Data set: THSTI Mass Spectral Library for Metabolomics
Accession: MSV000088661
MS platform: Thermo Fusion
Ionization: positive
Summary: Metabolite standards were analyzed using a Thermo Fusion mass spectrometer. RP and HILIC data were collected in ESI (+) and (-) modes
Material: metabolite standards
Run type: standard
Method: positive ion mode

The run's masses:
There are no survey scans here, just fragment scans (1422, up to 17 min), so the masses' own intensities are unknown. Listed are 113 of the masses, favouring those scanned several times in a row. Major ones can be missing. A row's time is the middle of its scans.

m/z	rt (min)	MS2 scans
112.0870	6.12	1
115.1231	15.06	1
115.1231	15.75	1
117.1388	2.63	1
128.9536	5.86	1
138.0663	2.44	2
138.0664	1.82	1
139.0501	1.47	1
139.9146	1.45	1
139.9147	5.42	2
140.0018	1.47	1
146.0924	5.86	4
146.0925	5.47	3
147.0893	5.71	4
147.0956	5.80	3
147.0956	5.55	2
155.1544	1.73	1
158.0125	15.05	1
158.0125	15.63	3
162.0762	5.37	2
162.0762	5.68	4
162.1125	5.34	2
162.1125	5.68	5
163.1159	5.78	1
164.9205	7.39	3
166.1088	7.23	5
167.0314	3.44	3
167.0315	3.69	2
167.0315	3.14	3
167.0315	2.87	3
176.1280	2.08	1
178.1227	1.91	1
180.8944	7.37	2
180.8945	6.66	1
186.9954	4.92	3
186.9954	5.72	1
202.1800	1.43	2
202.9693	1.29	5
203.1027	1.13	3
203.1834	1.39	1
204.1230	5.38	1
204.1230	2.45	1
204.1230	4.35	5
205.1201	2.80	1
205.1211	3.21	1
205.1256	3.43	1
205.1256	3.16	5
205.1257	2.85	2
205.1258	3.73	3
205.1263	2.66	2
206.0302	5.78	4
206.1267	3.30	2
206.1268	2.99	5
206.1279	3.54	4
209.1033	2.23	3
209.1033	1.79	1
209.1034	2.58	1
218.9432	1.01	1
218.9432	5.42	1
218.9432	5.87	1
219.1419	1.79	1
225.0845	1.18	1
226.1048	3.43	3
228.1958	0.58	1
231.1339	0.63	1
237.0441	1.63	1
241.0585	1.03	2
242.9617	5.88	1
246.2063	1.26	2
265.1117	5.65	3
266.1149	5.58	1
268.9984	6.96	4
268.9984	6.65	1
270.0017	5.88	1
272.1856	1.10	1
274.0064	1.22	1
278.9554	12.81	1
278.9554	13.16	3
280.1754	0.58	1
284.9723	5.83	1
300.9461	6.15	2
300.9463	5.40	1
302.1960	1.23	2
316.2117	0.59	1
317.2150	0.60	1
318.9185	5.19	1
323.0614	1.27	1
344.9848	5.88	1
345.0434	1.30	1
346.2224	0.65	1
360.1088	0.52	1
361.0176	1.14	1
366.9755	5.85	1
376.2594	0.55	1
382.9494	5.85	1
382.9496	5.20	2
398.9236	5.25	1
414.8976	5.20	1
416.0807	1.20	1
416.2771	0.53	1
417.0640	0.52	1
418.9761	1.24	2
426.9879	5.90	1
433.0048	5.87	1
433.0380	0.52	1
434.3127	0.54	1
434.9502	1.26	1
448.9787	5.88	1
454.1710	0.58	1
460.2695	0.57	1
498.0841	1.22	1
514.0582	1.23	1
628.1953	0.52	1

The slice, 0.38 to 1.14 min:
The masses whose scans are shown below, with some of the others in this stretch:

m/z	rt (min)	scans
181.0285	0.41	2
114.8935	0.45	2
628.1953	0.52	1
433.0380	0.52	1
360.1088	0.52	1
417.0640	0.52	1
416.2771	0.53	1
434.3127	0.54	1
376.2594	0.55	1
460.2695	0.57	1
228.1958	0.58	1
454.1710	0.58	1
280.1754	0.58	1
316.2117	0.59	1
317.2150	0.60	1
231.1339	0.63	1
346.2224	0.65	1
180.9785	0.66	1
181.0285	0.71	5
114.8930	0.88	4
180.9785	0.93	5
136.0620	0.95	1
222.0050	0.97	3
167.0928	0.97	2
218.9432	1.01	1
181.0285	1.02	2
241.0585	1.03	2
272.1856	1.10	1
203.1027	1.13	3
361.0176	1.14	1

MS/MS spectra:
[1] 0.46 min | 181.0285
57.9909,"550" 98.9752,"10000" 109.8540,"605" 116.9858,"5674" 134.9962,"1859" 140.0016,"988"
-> Likely inorganic or metal-containing ion.

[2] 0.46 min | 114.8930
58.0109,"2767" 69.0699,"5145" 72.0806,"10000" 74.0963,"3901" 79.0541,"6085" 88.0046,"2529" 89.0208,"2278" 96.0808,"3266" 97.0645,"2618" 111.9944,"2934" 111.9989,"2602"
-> Unassigned.

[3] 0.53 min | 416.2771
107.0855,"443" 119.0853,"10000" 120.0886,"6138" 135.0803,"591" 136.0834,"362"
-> By mass alone: 135.0803 C9H11O+, 119.0853 C9H11+.

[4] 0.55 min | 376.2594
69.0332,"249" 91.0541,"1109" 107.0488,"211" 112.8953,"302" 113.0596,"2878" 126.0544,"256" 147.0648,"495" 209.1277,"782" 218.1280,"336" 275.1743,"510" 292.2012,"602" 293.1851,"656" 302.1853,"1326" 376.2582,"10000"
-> Best ion formula, uncertain: C21H34N3O3+.
Assigned peaks:
- 69.0332 = C4H5O+
- 91.0541 = C7H7+
- 107.0488 = C7H7O+
- 113.0596 = C6H9O2+
- 126.0544 = C6H8NO2+
- 209.1277 = C11H17N2O2+
- 218.1280 = C12H16N3O+
- 275.1743 = C16H23N2O2+
- 292.2012 = C16H26N3O2+ loss of C5H8O
- 293.1851 = C16H25N2O3+ loss of C5H9N
- 302.1853 = C17H24N3O2+ loss of C4H10O
- 376.2582 = precursor

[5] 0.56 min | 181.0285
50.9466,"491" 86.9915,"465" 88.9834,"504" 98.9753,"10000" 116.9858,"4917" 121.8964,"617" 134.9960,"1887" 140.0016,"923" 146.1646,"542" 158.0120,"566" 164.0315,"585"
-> Probably not a sample metabolite as such: calcium adduct ion, CaC6H9N2O2+.

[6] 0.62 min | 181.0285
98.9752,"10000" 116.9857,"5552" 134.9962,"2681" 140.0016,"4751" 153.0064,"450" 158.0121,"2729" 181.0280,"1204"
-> Probably not a sample metabolite as such: calcium adduct ion, CaC6H9N2O2+.

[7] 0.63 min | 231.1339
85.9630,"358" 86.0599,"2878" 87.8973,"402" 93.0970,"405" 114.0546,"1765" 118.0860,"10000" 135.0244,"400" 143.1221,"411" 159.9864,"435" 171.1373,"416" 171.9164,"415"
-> Ion C10H19N2O4+, likely [M+H]+ of C10H18N2O4; structure open. Class: Carboxylic acids and derivatives.
Assigned peaks:
- 86.0599 = C4H8NO+
- 114.0546 = C5H8NO2+
- 118.0860 = C5H12NO2+
Chance of each structure for C10H18N2O4 [M+H]+:
- Hydroxyprolyl-Valine, CC(C)C(NC(=O)C1CC(O)CN1)C(=O)O (0.18)
- something else (0.82)

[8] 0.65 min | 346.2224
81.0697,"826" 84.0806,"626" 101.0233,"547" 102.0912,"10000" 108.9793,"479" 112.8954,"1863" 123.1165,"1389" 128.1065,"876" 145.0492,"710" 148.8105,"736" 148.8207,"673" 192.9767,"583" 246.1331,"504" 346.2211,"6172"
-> Ion C17H32NO6+, likely [M+H]+ of C17H31NO6; structure open.
Assigned peaks:
- 81.0697 = C6H9+
- 84.0806 = C5H10N+
- 101.0233 = C4H5O3+
- 102.0912 = C5H12NO+
- 123.1165 = C9H15+
- 128.1065 = C7H14NO+
- 145.0492 = C6H9O4+
- 246.1331 = C11H20NO5+
- 346.2211 = precursor
Chance of each structure for C17H31NO6 [M+H]+:
- CC1(C)CC(OC(=O)CCC(=O)OCCO)CC(C)(C)N1CCO (in silico) (0.16)
- CC1(C)CC(OCCOC(=O)CCC(=O)O)CC(C)(C)N1CCO (in silico) (0.05)
- something else (0.79)

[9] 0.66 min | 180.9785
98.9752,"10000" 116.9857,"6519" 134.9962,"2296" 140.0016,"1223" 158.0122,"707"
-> Likely inorganic or metal-containing ion.

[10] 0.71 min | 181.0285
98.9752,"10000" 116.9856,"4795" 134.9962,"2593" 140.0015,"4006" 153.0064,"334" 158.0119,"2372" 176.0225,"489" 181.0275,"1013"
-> Probably not a sample metabolite as such: calcium adduct ion, CaC6H9N2O2+.

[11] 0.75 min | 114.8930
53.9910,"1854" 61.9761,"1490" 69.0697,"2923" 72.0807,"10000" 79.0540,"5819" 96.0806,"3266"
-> Unknown.

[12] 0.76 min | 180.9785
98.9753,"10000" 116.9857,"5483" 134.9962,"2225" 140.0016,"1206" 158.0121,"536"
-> Likely inorganic or metal-containing ion.

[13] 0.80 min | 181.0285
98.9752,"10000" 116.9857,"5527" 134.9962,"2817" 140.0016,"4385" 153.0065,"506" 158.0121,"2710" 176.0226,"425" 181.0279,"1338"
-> Probably not a sample metabolite as such: calcium adduct ion, CaC6H9N2O2+.

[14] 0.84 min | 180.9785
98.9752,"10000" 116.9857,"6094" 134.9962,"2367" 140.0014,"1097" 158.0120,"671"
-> Likely inorganic or metal-containing ion.

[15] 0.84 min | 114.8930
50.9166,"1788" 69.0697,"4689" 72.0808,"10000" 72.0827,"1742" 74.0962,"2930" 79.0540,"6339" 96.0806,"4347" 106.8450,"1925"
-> No confident match or formula.

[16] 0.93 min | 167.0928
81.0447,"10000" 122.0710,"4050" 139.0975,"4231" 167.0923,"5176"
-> [M+H]+ of C7H10N4O; best candidate, uncertain: 4-amino-5-formamidomethyl-2-methylpyrimidine, Cc1ncc(CNC=O)c(N)n1.
Assigned peaks:
- 81.0447 = C4H5N2+ loss of C3H6N2O
- 122.0710 = C6H8N3+ loss of CH3NO
- 139.0975 = C6H11N4+ loss of CO
- 167.0923 = precursor
Chance of each structure for C7H10N4O [M+H]+:
- 4-amino-5-formamidomethyl-2-methylpyrimidine, Cc1ncc(CNC=O)c(N)n1 (0.66)
- something else (0.34)

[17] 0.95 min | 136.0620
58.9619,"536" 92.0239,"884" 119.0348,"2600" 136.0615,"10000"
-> Ion formula C5H6N5+; adduct and structure open.
Assigned peaks:
- 92.0239 = C4H2N3+ loss of CH4N2
- 119.0348 = C5H3N4+ loss of NH3
- 136.0615 = precursor

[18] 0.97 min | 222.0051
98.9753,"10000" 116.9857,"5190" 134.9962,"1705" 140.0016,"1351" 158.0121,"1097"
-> Probably not a sample metabolite as such: calcium adduct ion, CaC6H9NO4Na+.

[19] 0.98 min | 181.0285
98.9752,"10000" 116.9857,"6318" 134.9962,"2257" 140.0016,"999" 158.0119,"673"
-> Probably not a sample metabolite as such: calcium adduct ion, CaC6H9N2O2+.

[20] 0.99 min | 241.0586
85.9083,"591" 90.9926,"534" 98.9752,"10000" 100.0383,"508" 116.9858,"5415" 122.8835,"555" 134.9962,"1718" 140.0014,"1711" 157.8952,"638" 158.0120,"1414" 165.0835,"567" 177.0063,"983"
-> Ion formula C8H14KN2O4+; adduct and structure open. This ion alone may not settle the call. Much of the strong signal is not assigned to this ion.

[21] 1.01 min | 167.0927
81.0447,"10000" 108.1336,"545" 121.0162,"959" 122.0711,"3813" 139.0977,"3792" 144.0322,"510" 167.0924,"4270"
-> Ion C7H11N4O+, likely [M+H]+ of C7H10N4O; structure open.
Assigned peaks:
- 81.0447 = C4H5N2+ loss of C3H6N2O
- 122.0711 = C6H8N3+ loss of CH3NO
- 139.0977 = C6H11N4+ loss of CO
- 167.0924 = precursor
Chance of each structure for C7H10N4O [M+H]+:
- 4-amino-5-formamidomethyl-2-methylpyrimidine, Cc1ncc(CNC=O)c(N)n1 (0.37)
- something else (0.63)

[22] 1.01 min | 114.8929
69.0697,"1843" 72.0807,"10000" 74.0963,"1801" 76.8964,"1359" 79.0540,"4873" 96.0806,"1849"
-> Not annotated.

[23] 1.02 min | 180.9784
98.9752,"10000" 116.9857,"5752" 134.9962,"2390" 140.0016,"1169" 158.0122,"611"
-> Likely inorganic or metal-containing ion.

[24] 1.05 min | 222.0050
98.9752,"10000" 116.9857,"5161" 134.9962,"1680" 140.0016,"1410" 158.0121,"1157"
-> Probably not a sample metabolite as such: calcium adduct ion, CaC6H9NO4Na+.

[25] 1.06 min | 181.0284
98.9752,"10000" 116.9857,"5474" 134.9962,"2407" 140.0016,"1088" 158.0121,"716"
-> Probably not a sample metabolite as such: calcium adduct ion, CaC6H9N2O2+.

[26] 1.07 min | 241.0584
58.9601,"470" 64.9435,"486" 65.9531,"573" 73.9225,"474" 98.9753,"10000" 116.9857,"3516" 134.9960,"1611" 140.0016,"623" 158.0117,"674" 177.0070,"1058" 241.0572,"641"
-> Ion formula C8H14KN2O4+; adduct and structure open. This ion alone may not settle the call. Much of the strong signal is not assigned to this ion.

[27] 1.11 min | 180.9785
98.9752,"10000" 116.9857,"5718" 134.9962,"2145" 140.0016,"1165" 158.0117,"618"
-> Likely inorganic or metal-containing ion.

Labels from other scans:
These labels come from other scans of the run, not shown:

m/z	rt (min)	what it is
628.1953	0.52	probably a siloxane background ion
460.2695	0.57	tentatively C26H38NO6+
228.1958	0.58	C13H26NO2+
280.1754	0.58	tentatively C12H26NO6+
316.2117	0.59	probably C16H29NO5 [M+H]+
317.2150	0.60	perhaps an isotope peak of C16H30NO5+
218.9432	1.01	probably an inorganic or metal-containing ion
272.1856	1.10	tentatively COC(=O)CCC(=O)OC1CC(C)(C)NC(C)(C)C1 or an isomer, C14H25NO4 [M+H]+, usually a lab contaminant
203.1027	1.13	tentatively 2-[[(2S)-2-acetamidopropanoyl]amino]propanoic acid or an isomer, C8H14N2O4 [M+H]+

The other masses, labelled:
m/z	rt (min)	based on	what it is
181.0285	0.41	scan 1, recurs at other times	probably an inorganic or metal-containing ion (perhaps background, or a peak's tail)
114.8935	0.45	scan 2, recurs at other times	not assigned (perhaps background, or a peak's tail)
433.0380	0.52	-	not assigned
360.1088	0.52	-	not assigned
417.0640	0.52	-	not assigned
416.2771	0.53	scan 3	not assigned
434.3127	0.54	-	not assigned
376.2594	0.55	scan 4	tentatively C21H34N3O3+
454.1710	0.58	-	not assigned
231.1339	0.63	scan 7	probably C10H18N2O4 [M+H]+
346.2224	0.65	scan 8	probably C17H31NO6 [M+H]+
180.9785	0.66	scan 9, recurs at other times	probably an inorganic or metal-containing ion (perhaps background, or a peak's tail)
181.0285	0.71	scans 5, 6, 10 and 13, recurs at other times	probably a calcium adduct ion (perhaps background, or a peak's tail)
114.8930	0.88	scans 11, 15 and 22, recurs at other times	not assigned (perhaps background, or a peak's tail)
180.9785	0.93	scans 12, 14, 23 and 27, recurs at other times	probably an inorganic or metal-containing ion (perhaps background, or a peak's tail)
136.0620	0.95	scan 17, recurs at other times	C5H6N5+ (perhaps background, or a peak's tail)
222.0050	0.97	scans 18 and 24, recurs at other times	probably a calcium adduct ion (perhaps background, or a peak's tail)
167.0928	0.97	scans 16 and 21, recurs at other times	tentatively 4-amino-5-formamidomethyl-2-methylpyrimidine, C7H10N4O [M+H]+ (perhaps background, or a peak's tail)
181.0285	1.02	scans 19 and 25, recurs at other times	probably a calcium adduct ion (perhaps background, or a peak's tail)
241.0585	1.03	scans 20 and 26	probably C8H14KN2O4+ (the spectrum may be mixed)
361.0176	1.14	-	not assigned